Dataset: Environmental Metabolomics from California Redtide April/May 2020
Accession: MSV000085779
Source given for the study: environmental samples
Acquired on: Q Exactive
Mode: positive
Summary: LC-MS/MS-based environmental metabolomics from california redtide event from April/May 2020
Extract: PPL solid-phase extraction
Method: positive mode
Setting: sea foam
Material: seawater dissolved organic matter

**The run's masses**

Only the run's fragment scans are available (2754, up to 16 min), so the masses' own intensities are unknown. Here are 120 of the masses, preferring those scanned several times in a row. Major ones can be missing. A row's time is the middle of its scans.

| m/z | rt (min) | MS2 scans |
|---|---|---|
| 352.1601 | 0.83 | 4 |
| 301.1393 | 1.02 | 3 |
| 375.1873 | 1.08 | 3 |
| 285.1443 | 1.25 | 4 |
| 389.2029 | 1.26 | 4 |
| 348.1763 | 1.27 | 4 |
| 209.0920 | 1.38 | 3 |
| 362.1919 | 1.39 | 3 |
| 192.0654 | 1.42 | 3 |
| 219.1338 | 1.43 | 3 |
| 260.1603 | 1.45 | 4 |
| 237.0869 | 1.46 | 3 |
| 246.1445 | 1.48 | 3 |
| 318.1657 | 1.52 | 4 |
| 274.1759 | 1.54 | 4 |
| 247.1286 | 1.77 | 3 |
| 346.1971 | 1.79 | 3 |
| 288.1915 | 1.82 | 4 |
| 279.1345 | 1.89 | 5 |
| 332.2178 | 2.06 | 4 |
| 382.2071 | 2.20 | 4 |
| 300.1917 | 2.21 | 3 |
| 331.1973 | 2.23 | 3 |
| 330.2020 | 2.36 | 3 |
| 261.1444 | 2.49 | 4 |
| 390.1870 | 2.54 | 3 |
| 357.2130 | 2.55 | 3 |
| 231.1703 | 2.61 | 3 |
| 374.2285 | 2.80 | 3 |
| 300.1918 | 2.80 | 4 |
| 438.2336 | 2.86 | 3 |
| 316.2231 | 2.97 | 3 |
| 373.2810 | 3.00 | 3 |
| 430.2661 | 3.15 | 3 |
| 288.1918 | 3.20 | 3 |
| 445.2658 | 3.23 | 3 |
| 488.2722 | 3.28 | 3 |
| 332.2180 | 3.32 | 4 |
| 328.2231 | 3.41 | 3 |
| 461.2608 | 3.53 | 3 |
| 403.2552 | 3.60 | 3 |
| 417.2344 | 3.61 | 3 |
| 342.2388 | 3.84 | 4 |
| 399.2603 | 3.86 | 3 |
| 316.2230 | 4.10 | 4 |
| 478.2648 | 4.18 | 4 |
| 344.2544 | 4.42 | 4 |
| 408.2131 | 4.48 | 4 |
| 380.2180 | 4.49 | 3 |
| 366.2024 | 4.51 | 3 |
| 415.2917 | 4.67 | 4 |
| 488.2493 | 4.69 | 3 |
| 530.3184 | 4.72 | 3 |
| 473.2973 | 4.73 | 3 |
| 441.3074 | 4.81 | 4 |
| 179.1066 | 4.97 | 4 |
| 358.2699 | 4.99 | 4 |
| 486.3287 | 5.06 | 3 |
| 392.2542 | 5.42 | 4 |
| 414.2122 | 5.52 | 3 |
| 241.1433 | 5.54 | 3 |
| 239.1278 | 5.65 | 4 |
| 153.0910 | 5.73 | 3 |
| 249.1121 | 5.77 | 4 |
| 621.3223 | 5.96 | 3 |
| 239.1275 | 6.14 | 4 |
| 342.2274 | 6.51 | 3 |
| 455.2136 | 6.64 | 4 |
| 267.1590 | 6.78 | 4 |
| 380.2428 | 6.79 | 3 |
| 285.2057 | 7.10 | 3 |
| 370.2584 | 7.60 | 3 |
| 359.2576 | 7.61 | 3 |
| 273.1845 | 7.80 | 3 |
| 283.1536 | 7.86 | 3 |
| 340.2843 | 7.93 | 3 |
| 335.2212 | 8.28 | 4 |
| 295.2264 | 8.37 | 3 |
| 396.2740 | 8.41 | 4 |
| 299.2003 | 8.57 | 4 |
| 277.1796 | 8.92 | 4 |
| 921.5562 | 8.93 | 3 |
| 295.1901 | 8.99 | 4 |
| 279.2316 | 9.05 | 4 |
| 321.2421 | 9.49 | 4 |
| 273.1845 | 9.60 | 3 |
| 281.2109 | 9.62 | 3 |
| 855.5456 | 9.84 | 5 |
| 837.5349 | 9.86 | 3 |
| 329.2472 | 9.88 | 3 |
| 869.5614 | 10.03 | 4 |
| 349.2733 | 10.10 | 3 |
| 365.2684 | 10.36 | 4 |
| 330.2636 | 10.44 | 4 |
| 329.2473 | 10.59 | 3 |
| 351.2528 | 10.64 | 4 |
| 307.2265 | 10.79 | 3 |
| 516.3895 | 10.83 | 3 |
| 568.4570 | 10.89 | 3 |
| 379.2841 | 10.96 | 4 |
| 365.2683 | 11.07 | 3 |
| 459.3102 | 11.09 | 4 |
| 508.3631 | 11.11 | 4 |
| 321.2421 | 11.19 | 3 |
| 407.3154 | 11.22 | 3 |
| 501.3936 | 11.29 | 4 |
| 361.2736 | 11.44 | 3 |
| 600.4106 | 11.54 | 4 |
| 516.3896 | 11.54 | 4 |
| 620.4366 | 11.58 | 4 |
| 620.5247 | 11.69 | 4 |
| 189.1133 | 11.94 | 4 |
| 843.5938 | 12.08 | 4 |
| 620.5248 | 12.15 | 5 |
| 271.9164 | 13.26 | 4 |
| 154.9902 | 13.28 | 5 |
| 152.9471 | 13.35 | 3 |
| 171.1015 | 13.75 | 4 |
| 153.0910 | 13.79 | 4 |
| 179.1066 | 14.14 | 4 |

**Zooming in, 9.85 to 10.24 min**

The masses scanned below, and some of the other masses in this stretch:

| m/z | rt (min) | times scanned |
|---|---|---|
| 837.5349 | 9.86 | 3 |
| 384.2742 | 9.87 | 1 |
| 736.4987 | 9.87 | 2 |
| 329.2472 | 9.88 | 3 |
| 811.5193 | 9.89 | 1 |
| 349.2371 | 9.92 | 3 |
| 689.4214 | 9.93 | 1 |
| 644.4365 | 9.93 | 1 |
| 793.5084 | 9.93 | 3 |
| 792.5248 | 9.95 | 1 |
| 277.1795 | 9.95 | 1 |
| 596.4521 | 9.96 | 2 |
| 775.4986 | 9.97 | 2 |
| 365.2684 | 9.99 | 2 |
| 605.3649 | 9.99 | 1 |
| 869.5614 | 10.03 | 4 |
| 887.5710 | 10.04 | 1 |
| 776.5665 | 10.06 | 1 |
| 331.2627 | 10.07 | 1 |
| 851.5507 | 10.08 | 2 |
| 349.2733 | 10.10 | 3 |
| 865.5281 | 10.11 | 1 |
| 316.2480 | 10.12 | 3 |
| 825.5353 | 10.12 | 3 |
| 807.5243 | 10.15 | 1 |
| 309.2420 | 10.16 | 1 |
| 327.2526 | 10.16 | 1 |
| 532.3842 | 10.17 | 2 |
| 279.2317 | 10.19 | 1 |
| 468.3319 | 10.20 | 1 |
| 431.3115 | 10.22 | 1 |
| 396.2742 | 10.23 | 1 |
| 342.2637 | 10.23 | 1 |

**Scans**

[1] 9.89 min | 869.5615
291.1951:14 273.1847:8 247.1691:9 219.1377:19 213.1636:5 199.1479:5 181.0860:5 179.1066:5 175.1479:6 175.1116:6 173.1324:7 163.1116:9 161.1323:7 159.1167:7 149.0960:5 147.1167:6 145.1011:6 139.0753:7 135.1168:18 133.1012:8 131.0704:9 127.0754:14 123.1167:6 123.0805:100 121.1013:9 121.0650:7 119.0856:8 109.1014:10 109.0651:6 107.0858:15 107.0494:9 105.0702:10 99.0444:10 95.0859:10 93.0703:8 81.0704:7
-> Low-mass fragments fit 173.1324 C13H17+, 163.1116 C11H15O+, 161.1323 C12H17+, 159.1167 C12H15+, 149.0960 C10H13O+, 147.1167 C11H15+, 135.1168 C10H15+, 131.0704 C6H11O3+, 127.0754 C7H11O2+, 123.1167 C9H15+, 121.0650 C8H9O+, 119.0856 C9H11+, 109.1014 C8H13+, 109.0651 C7H9O+, 107.0858 C8H11+, 107.0494 C7H7O+, 105.0702 C8H9+, 99.0444 C5H7O2+, 95.0859 C7H11+, 93.0703 C7H9+, 81.0704 C6H9+.

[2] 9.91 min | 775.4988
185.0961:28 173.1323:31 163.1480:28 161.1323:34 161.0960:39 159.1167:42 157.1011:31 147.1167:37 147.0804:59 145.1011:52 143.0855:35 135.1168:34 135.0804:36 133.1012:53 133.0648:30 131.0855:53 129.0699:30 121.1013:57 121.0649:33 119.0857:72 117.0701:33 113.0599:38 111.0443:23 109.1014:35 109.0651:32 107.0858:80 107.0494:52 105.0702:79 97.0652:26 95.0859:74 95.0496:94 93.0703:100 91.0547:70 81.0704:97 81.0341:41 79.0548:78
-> Tentative composition C44H71O11+. Estimated probability 0.77.
Annotated peaks: m/z 79.0548 C6H7+ | m/z 81.0341 C5H5O+ | m/z 81.0704 C6H9+ | m/z 91.0547 C7H7+ | m/z 93.0703 C7H9+ | m/z 95.0496 C6H7O+ | m/z 95.0859 C7H11+ | m/z 97.0652 C6H9O+ | m/z 105.0702 C8H9+ | m/z 107.0494 C7H7O+ | m/z 107.0858 C8H11+ | m/z 109.0651 C7H9O+ | m/z 109.1014 C8H13+ | m/z 111.0443 C6H7O2+ | m/z 113.0599 C6H9O2+ | m/z 117.0701 C9H9+ | m/z 119.0857 C9H11+ | m/z 121.0649 C8H9O+ | m/z 129.0699 C10H9+ | m/z 133.0648 C9H9O+ | m/z 135.0804 C9H11O+ | m/z 135.1168 C10H15+ | m/z 143.0855 C11H11+ | m/z 147.0804 C10H11O+ | m/z 147.1167 C11H15+ | m/z 157.1011 C12H13+ | m/z 159.1167 C12H15+ | m/z 161.0960 C11H13O+ | m/z 161.1323 C12H17+ | m/z 163.1480 C12H19+ | m/z 173.1323 C13H17+ | m/z 185.0961 C13H13O+

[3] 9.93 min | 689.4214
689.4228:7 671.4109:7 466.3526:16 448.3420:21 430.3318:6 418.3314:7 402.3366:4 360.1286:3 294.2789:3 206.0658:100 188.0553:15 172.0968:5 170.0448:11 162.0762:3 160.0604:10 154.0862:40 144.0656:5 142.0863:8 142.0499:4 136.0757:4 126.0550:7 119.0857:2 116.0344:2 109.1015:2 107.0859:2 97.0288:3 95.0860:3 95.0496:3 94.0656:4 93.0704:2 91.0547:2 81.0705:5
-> Low-mass fragments fit 172.0968 C8H14NO3+, 160.0604 C6H10NO4+, 154.0862 C8H12NO2+, 144.0656 C6H10NO3+, 142.0863 C7H12NO2+, 126.0550 C6H8NO2+.

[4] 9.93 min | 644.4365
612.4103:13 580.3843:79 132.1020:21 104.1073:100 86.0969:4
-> Neutral losses: CH4O to 612.4103. Tentative formulas, best first: C34H62NO10+ 0.79. If C34H62NO10+: fragment formulas: 612.4103 C33H58NO9+, 580.3843 C32H54NO8+.

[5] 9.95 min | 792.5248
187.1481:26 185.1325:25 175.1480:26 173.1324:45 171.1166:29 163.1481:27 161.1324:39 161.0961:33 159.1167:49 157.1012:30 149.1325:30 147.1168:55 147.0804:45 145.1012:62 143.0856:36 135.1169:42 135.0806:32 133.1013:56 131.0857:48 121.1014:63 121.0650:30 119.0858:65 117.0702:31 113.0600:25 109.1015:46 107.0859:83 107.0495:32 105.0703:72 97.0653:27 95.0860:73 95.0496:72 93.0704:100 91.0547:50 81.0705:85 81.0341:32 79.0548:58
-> Tentative composition C44H74NO11+. This ion alone may not settle the call. Estimated probability 0.72.
Annotated peaks: m/z 79.0548 C6H7+ | m/z 81.0341 C5H5O+ | m/z 81.0705 C6H9+ | m/z 91.0547 C7H7+ | m/z 93.0704 C7H9+ | m/z 95.0496 C6H7O+ | m/z 95.0860 C7H11+ | m/z 97.0653 C6H9O+ | m/z 105.0703 C8H9+ | m/z 107.0495 C7H7O+ | m/z 107.0859 C8H11+ | m/z 109.1015 C8H13+ | m/z 113.0600 C6H9O2+ | m/z 117.0702 C9H9+ | m/z 119.0858 C9H11+ | m/z 121.0650 C8H9O+ | m/z 135.0806 C9H11O+ | m/z 135.1169 C10H15+ | m/z 143.0856 C11H11+ | m/z 147.0804 C10H11O+ | m/z 147.1168 C11H15+ | m/z 149.1325 C11H17+ | m/z 157.1012 C12H13+ | m/z 159.1167 C12H15+ | m/z 161.0961 C11H13O+ | m/z 161.1324 C12H17+ | m/z 163.1481 C12H19+ | m/z 171.1166 C13H15+ | m/z 173.1324 C13H17+ | m/z 175.1480 C13H19+ | m/z 185.1325 C14H17+ | m/z 187.1481 C14H19+

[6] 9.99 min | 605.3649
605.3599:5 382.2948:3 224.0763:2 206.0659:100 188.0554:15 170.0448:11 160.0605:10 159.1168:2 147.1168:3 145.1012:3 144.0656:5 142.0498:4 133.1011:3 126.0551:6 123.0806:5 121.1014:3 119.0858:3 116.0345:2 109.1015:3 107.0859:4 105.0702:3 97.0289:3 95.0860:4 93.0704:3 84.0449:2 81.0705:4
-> Low-mass fragments fit 170.0448 C7H8NO4+, 160.0605 C6H10NO4+, 144.0656 C6H10NO3+, 126.0551 C6H8NO2+.

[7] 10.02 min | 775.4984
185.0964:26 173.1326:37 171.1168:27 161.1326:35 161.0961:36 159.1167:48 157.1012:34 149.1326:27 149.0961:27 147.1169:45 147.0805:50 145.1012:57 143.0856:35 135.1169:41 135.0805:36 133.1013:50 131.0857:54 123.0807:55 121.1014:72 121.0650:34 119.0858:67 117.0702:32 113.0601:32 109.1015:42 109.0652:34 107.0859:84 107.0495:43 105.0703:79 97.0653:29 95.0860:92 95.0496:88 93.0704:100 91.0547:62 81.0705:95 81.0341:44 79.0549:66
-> Tentative composition C44H71O11+. Estimated probability 0.77.
Annotated peaks: m/z 79.0549 C6H7+ | m/z 81.0341 C5H5O+ | m/z 81.0705 C6H9+ | m/z 91.0547 C7H7+ | m/z 93.0704 C7H9+ | m/z 95.0496 C6H7O+ | m/z 95.0860 C7H11+ | m/z 97.0653 C6H9O+ | m/z 105.0703 C8H9+ | m/z 107.0495 C7H7O+ | m/z 107.0859 C8H11+ | m/z 109.0652 C7H9O+ | m/z 109.1015 C8H13+ | m/z 113.0601 C6H9O2+ | m/z 117.0702 C9H9+ | m/z 119.0858 C9H11+ | m/z 121.0650 C8H9O+ | m/z 135.0805 C9H11O+ | m/z 135.1169 C10H15+ | m/z 143.0856 C11H11+ | m/z 147.0805 C10H11O+ | m/z 147.1169 C11H15+ | m/z 149.0961 C10H13O+ | m/z 149.1326 C11H17+ | m/z 157.1012 C12H13+ | m/z 159.1167 C12H15+ | m/z 161.0961 C11H13O+ | m/z 161.1326 C12H17+ | m/z 171.1168 C13H15+ | m/z 173.1326 C13H17+ | m/z 185.0964 C13H13O+

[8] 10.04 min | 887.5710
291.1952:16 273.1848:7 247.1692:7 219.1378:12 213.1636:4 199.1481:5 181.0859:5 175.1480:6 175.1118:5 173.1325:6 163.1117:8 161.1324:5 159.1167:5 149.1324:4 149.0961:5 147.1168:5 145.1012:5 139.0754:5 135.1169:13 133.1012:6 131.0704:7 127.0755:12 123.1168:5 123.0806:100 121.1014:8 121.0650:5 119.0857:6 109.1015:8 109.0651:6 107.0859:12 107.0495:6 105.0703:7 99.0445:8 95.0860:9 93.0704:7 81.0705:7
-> Low-mass fragments fit 173.1325 C13H17+, 163.1117 C11H15O+, 159.1167 C12H15+, 135.1169 C10H15+, 131.0704 C6H11O3+, 127.0755 C7H11O2+, 123.1168 C9H15+, 121.0650 C8H9O+, 119.0857 C9H11+, 109.1015 C8H13+, 109.0651 C7H9O+, 107.0859 C8H11+, 107.0495 C7H7O+, 105.0703 C8H9+, 99.0445 C5H7O2+, 95.0860 C7H11+, 93.0704 C7H9+, 81.0705 C6H9+.

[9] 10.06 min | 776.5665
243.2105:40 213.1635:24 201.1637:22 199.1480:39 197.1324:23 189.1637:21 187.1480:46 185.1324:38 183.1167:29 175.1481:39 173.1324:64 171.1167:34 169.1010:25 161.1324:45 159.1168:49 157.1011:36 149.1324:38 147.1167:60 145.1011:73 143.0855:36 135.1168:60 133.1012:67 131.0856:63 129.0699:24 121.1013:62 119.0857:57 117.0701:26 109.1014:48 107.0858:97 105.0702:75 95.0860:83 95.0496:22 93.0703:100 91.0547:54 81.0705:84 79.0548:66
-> Low-mass fragments fit 173.1324 C13H17+, 171.1167 C13H15+, 169.1010 C13H13+, 161.1324 C12H17+, 159.1168 C12H15+, 157.1011 C12H13+, 149.1324 C11H17+, 147.1167 C11H15+, 143.0855 C11H11+, 135.1168 C10H15+, 129.0699 C10H9+, 119.0857 C9H11+, 117.0701 C9H9+, 109.1014 C8H13+, 107.0858 C8H11+, 105.0702 C8H9+, 95.0860 C7H11+, 95.0496 C6H7O+, 93.0703 C7H9+, 91.0547 C7H7+, 81.0705 C6H9+, 79.0548 C6H7+.

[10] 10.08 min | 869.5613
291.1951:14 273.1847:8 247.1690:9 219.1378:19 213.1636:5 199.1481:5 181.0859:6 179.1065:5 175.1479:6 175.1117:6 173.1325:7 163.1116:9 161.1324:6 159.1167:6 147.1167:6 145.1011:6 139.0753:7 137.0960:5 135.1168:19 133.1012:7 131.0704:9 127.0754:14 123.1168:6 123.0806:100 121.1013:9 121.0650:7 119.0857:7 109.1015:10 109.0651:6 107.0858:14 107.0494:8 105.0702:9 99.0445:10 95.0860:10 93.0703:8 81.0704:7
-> Low-mass fragments fit 173.1325 C13H17+, 163.1116 C11H15O+, 161.1324 C12H17+, 159.1167 C12H15+, 147.1167 C11H15+, 135.1168 C10H15+, 131.0704 C6H11O3+, 127.0754 C7H11O2+, 123.1168 C9H15+, 121.0650 C8H9O+, 119.0857 C9H11+, 109.1015 C8H13+, 109.0651 C7H9O+, 107.0858 C8H11+, 107.0494 C7H7O+, 105.0702 C8H9+, 99.0445 C5H7O2+, 95.0860 C7H11+, 93.0703 C7H9+, 81.0704 C6H9+.

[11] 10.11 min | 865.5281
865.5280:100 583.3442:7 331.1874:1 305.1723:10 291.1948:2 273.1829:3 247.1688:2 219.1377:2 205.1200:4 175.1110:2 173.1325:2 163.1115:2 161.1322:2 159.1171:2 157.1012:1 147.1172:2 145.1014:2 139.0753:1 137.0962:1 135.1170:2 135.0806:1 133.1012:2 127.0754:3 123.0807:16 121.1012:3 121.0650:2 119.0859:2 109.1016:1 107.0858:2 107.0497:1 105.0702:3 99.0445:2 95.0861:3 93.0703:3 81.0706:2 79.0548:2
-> Low-mass fragments fit 173.1325 C13H17+, 163.1115 C11H15O+, 161.1322 C12H17+, 159.1171 C12H15+, 157.1012 C12H13+, 147.1172 C11H15+, 137.0962 C9H13O+, 135.1170 C10H15+, 135.0806 C9H11O+, 127.0754 C7H11O2+, 121.0650 C8H9O+, 119.0859 C9H11+, 109.1016 C8H13+, 107.0858 C8H11+, 107.0497 C7H7O+, 105.0702 C8H9+, 99.0445 C5H7O2+, 95.0861 C7H11+, 93.0703 C7H9+, 79.0548 C6H7+.

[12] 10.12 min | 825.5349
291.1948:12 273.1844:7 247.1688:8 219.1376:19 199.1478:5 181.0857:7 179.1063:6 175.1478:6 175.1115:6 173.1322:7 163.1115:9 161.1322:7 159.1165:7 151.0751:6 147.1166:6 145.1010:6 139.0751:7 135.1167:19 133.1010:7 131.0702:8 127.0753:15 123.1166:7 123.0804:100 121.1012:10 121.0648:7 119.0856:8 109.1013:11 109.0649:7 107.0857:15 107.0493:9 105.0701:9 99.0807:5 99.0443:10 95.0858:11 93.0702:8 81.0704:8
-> Tentative composition C45H77O13+. This ion alone may not settle the call. Estimated probability 0.77.
Annotated peaks: m/z 81.0704 C6H9+ | m/z 93.0702 C7H9+ | m/z 95.0858 C7H11+ | m/z 99.0443 C5H7O2+ | m/z 99.0807 C6H11O+ | m/z 105.0701 C8H9+ | m/z 107.0493 C7H7O+ | m/z 107.0857 C8H11+ | m/z 109.0649 C7H9O+ | m/z 109.1013 C8H13+ | m/z 119.0856 C9H11+ | m/z 121.0648 C8H9O+ | m/z 123.1166 C9H15+ | m/z 127.0753 C7H11O2+ | m/z 131.0702 C6H11O3+ | m/z 135.1167 C10H15+ | m/z 139.0751 C8H11O2+ | m/z 147.1166 C11H15+ | m/z 151.0751 C9H11O2+ | m/z 159.1165 C12H15+ | m/z 161.1322 C12H17+ | m/z 163.1115 C11H15O+ | m/z 173.1322 C13H17+ | m/z 175.1115 C12H15O+ | m/z 175.1478 C13H19+ | m/z 179.1063 C11H15O2+ | m/z 181.0857 C10H13O3+ | m/z 199.1478 C15H19+ | m/z 219.1376 C14H19O2+ | m/z 247.1688 C16H23O2+ | m/z 273.1844 C18H25O2+

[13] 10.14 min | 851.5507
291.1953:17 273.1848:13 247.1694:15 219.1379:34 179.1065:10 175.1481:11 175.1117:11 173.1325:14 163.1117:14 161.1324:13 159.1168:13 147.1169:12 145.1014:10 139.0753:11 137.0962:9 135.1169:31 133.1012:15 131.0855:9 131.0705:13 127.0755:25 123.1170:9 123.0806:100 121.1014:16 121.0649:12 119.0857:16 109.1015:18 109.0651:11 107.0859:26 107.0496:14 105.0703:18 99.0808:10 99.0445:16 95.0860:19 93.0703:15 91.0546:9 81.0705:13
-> Low-mass fragments fit 173.1325 C13H17+, 163.1117 C11H15O+, 161.1324 C12H17+, 159.1168 C12H15+, 147.1169 C11H15+, 137.0962 C9H13O+, 135.1169 C10H15+, 131.0705 C6H11O3+, 127.0755 C7H11O2+, 123.1170 C9H15+, 121.0649 C8H9O+, 119.0857 C9H11+, 109.1015 C8H13+, 109.0651 C7H9O+, 107.0859 C8H11+, 107.0496 C7H7O+, 105.0703 C8H9+, 99.0808 C6H11O+, 99.0445 C5H7O2+, 95.0860 C7H11+, 93.0703 C7H9+, 91.0546 C7H7+, 81.0705 C6H9+. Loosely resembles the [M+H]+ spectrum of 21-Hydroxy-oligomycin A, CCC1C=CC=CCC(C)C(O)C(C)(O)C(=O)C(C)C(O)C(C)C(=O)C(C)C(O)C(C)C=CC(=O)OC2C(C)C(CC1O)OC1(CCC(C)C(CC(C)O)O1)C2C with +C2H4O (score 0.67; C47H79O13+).

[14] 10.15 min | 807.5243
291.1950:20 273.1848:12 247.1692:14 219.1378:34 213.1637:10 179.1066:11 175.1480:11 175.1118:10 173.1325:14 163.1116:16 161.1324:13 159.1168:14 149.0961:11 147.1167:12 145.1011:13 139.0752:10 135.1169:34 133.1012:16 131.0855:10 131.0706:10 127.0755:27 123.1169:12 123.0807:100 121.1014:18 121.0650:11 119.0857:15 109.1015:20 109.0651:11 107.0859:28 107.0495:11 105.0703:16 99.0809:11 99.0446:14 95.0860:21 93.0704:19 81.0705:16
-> Tentative composition C45H75O12+. Estimated probability 0.84.
Annotated peaks: m/z 81.0705 C6H9+ | m/z 93.0704 C7H9+ | m/z 95.0860 C7H11+ | m/z 99.0446 C5H7O2+ | m/z 99.0809 C6H11O+ | m/z 105.0703 C8H9+ | m/z 107.0495 C7H7O+ | m/z 107.0859 C8H11+ | m/z 109.0651 C7H9O+ | m/z 109.1015 C8H13+ | m/z 119.0857 C9H11+ | m/z 121.0650 C8H9O+ | m/z 123.1169 C9H15+ | m/z 127.0755 C7H11O2+ | m/z 131.0706 C6H11O3+ | m/z 135.1169 C10H15+ | m/z 139.0752 C8H11O2+ | m/z 147.1167 C11H15+ | m/z 149.0961 C10H13O+ | m/z 159.1168 C12H15+ | m/z 161.1324 C12H17+ | m/z 163.1116 C11H15O+ | m/z 173.1325 C13H17+ | m/z 175.1118 C12H15O+ | m/z 175.1480 C13H19+ | m/z 179.1066 C11H15O2+ | m/z 213.1637 C16H21+ | m/z 219.1378 C14H19O2+ | m/z 247.1692 C16H23O2+ | m/z 273.1848 C18H25O2+ | m/z 291.1950 C18H27O3+

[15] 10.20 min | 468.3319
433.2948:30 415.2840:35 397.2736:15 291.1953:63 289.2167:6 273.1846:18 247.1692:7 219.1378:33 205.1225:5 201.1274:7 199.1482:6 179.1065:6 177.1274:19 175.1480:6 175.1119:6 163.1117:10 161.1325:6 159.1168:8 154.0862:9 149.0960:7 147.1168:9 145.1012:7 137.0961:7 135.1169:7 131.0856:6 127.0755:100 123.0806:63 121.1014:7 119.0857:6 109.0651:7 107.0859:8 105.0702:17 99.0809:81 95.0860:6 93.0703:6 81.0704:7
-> Tentative composition C26H46NO6+. This spectrum alone may not be enough to confirm it. Estimated probability 0.59.
Annotated peaks: m/z 81.0704 C6H9+ | m/z 93.0703 C7H9+ | m/z 95.0860 C7H11+ | m/z 99.0809 C6H11O+ | m/z 105.0702 C8H9+ | m/z 107.0859 C8H11+ | m/z 109.0651 C7H9O+ | m/z 119.0857 C9H11+ | m/z 127.0755 C7H11O2+ | m/z 135.1169 C10H15+ | m/z 137.0961 C9H13O+ | m/z 147.1168 C11H15+ | m/z 149.0960 C10H13O+ | m/z 154.0862 C8H12NO2+ | m/z 159.1168 C12H15+ | m/z 161.1325 C12H17+ | m/z 163.1117 C11H15O+ | m/z 175.1119 C12H15O+ | m/z 175.1480 C13H19+ | m/z 177.1274 C12H17O+ | m/z 179.1065 C11H15O2+ | m/z 199.1482 C15H19+ | m/z 201.1274 C14H17O+ | m/z 205.1225 C13H17O2+ | m/z 219.1378 C14H19O2+ | m/z 247.1692 C16H23O2+ | m/z 289.2167 C19H29O2+ | m/z 291.1953 C18H27O3+ | m/z 397.2736 C26H37O3+ | m/z 415.2840 C26H39O4+ (loss of 2 H2O + NH3) | m/z 433.2948 C26H41O5+ (loss of H2O + NH3)

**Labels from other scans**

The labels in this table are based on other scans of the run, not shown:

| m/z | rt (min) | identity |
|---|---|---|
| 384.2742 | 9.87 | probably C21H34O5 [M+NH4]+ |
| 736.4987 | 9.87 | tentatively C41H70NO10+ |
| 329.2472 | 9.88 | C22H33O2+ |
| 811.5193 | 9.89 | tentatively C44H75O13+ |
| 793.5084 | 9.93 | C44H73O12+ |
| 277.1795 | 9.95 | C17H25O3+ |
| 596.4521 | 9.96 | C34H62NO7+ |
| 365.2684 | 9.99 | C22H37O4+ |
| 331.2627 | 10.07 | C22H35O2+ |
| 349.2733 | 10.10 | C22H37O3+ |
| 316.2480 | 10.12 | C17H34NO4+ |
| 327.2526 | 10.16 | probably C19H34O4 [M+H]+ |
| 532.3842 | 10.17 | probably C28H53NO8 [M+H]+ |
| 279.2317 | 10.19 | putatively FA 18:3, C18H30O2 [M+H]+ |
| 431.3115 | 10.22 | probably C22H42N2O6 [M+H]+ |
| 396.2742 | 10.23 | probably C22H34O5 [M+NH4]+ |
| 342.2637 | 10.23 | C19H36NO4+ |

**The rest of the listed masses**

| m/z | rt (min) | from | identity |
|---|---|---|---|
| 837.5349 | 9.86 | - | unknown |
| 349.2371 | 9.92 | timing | probably [M+H-H2O]+ of the molecule that gives 384.2742 (C21H34O5) |
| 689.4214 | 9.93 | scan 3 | unknown |
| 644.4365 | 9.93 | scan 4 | unknown |
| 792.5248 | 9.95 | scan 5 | tentatively C44H74NO11+ |
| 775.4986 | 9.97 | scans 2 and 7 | tentatively C44H71O11+ |
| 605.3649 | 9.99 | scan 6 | unknown |
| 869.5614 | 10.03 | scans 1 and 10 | unknown |
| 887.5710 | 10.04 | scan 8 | unknown |
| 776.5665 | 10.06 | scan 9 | unknown |
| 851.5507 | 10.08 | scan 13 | unknown |
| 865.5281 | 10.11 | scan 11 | unknown |
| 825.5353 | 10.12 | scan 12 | tentatively C45H77O13+ |
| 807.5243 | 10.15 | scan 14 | tentatively C45H75O12+ |
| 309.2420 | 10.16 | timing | probably [M+H-H2O]+ of the molecule that gives 327.2526 (C19H34O4) |
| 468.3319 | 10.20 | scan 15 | tentatively C26H46NO6+ |

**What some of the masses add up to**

- At 9.87 min, 2 masses probably come from one molecule, C21H34O5: 384.2742 [M+NH4]+ and 349.2371 [M+H-H2O]+.
- At 10.16 min, 2 masses probably come from one molecule, C19H34O4: 327.2526 [M+H]+ and 309.2420 [M+H-H2O]+.